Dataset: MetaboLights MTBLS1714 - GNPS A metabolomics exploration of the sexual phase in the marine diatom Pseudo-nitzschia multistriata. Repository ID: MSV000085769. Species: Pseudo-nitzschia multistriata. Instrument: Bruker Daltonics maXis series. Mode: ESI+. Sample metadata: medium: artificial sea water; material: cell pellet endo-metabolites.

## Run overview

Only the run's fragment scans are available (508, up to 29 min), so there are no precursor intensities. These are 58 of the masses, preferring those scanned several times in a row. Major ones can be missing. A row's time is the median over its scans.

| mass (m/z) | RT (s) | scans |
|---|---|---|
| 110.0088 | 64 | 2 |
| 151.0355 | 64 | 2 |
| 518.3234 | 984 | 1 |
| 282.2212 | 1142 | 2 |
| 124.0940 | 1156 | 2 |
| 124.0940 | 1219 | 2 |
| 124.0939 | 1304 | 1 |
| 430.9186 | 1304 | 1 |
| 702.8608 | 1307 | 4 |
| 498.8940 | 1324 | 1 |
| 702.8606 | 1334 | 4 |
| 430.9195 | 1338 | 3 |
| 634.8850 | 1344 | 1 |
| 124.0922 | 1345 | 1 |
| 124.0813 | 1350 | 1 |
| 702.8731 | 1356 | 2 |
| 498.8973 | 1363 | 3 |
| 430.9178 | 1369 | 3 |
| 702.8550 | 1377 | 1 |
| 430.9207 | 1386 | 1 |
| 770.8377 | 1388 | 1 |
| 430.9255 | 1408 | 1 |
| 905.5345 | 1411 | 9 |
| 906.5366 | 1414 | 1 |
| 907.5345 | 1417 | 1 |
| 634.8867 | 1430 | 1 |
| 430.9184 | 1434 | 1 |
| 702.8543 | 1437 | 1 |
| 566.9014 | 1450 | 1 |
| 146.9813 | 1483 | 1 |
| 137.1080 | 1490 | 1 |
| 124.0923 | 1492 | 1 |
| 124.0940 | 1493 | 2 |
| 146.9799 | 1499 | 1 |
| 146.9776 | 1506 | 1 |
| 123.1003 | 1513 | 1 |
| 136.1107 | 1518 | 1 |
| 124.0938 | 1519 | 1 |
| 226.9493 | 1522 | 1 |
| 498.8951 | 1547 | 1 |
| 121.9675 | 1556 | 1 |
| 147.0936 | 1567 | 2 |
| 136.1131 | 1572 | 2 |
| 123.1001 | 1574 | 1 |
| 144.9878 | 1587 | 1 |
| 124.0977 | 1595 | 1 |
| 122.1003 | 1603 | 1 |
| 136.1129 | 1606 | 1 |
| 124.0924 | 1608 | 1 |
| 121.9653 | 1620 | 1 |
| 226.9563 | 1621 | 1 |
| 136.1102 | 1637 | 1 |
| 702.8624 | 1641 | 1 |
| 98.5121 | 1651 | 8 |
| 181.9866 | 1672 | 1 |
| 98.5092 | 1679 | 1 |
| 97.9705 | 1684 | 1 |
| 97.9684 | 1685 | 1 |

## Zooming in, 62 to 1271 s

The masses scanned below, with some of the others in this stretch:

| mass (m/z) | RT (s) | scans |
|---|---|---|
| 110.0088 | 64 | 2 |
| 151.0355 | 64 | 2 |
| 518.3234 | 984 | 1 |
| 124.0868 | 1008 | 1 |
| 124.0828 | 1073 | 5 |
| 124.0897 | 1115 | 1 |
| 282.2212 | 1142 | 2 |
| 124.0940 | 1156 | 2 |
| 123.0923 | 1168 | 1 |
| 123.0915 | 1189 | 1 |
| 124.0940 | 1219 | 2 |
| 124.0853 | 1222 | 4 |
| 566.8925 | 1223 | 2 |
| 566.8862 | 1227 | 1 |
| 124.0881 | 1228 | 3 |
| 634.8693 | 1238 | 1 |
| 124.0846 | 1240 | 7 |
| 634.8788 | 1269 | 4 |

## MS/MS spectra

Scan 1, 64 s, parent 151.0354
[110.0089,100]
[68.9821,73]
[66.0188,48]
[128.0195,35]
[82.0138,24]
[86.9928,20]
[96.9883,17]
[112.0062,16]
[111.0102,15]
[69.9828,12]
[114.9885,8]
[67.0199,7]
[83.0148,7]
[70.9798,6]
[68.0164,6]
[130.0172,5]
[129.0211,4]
Probably not a sample metabolite as such: magnesium adduct ion, MgC5H7N2O2+.

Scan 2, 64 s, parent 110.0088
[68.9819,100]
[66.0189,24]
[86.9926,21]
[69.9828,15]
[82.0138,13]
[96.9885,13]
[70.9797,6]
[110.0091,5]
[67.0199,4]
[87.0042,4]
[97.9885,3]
Probably not a sample metabolite as such: magnesium adduct ion, MgC3H4NO2+.

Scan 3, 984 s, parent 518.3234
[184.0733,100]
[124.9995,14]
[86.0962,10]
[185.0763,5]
Ion C26H49NO7P+, likely [M+H]+ of C26H48NO7P; structure open.
Annotated peaks: 184.0733 C5H15NO4P+; 124.9995 C2H6O4P+; 86.0962 C5H12N+

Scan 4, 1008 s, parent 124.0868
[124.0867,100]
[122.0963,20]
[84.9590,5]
Ion formula probably C6H10N3+. A better scan would help confirm this.

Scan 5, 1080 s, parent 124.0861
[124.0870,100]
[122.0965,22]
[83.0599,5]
Ion formula probably C6H10N3+.

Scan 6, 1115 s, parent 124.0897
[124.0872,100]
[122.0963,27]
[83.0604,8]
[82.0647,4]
Ion formula probably C6H10N3+.

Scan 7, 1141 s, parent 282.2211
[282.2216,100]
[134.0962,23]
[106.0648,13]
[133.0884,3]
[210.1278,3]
[M+H]+ of C20H27N, probably DBDPA, CC(C)(C)c1ccc(Nc2ccc(C(C)(C)C)cc2)cc1. Class: Benzene and substituted derivatives.
Annotated peaks: 282.2216 C20H28N+ (precursor); 210.1278 C15H16N+ (C5H12 lost); 134.0962 C9H12N+ (C11H16 lost); 106.0648 C7H8N+ (C13H20 lost)
Possible structures for C20H27N [M+H]+ (probability): DBDPA, CC(C)(C)c1ccc(Nc2ccc(C(C)(C)C)cc2)cc1, p=0.81; 4-butyl-N-(4-tert-butylphenyl)aniline, CCCCc1ccc(Nc2ccc(C(C)(C)C)cc2)cc1, p=0.08; something else, p=0.11

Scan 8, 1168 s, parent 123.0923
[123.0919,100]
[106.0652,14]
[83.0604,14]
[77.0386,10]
Ion C7H11N2+, likely [M+H]+ of C7H10N2; structure open.
Annotated peaks: 123.0919 C7H11N2+ (precursor); 106.0652 C7H8N+ (NH3 lost); 83.0604 C4H7N2+ (C3H4 lost); 77.0386 C6H5+ (CH6N2 lost)
Possible structures for C7H10N2 [M+H]+ (probability): 3,4-Diaminotoluene, Cc1ccc(N)c(N)c1, p=0.36; 2,6-diaminotoluene, Cc1c(N)cccc1N, p=0.07; 2,3-Diaminotoluene, Cc1cccc(N)c1N, p=0.05; something else, p=0.52

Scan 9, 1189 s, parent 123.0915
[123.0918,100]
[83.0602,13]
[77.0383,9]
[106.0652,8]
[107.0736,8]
Ion C7H11N2+, likely [M+H]+ of C7H10N2; structure open.
Annotated peaks: 123.0918 C7H11N2+ (precursor); 107.0736 C7H9N+•; 106.0652 C7H8N+ (NH3 lost); 83.0602 C4H7N2+ (C3H4 lost); 77.0383 C6H5+ (CH6N2 lost)
Possible structures for C7H10N2 [M+H]+ (probability): 3,4-Diaminotoluene, Cc1ccc(N)c(N)c1, p=0.09; 2,4-Diaminotoluene, Cc1ccc(N)cc1N, p=0.04; something else, p=0.87

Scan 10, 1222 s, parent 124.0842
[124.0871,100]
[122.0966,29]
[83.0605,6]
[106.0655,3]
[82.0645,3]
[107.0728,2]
Formula: undetermined. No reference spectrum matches.

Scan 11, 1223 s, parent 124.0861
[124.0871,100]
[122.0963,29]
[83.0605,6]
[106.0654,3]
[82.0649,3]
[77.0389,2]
Ion C6H10N3+, likely [M+H]+ of C6H9N3; structure open.

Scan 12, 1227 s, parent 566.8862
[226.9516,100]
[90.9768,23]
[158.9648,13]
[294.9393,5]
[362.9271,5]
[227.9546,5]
Reads as salt cluster ion.

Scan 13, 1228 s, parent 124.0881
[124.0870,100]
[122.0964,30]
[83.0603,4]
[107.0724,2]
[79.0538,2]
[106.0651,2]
Ion C6H10N3+, likely [M+H]+ of C6H9N3; structure open.

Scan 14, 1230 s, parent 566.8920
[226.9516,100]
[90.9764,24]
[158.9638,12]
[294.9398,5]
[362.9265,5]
Reads as salt cluster ion.

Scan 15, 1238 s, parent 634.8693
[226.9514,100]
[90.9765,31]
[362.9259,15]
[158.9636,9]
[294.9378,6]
Reads as inorganic or metal-containing ion.

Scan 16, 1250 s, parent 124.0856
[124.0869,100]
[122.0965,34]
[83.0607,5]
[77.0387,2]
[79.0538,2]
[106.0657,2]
Ion C6H10N3+, likely [M+H]+ of C6H9N3; structure open.

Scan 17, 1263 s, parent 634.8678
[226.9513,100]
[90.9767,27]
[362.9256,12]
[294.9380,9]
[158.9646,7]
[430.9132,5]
Reads as inorganic or metal-containing ion.

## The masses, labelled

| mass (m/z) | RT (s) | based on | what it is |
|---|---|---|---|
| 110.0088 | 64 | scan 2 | probably a magnesium adduct ion |
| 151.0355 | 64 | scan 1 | probably a magnesium adduct ion |
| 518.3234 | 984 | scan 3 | probably C26H48NO7P [M+H]+ |
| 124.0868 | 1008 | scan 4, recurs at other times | tentatively C6H10N3+ (perhaps background, or a peak's tail) |
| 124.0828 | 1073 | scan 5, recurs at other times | tentatively C6H10N3+ (perhaps background, or a peak's tail) |
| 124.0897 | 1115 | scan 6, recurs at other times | tentatively C6H10N3+ (perhaps background, or a peak's tail) |
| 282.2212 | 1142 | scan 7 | likely DBDPA, C20H27N [M+H]+, usually a lab contaminant |
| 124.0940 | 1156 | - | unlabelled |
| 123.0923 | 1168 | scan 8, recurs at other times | probably C7H10N2 [M+H]+ (perhaps background, or a peak's tail) |
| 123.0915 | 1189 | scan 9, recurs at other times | probably C7H10N2 [M+H]+ (perhaps background, or a peak's tail) |
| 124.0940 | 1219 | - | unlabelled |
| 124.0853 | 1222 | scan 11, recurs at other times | probably C6H9N3 [M+H]+ (perhaps background, or a peak's tail) |
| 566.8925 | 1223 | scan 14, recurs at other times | probably a salt cluster ion (perhaps background, or a peak's tail) |
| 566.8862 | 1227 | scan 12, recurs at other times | probably a salt cluster ion (perhaps background, or a peak's tail) |
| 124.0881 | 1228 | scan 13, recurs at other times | probably C6H9N3 [M+H]+ (perhaps background, or a peak's tail) |
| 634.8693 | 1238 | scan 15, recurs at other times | probably an inorganic or metal-containing ion (perhaps background, or a peak's tail) |
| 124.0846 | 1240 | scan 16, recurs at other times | probably C6H9N3 [M+H]+ (perhaps background, or a peak's tail) |
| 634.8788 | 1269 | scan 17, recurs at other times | probably an inorganic or metal-containing ion (perhaps background, or a peak's tail) |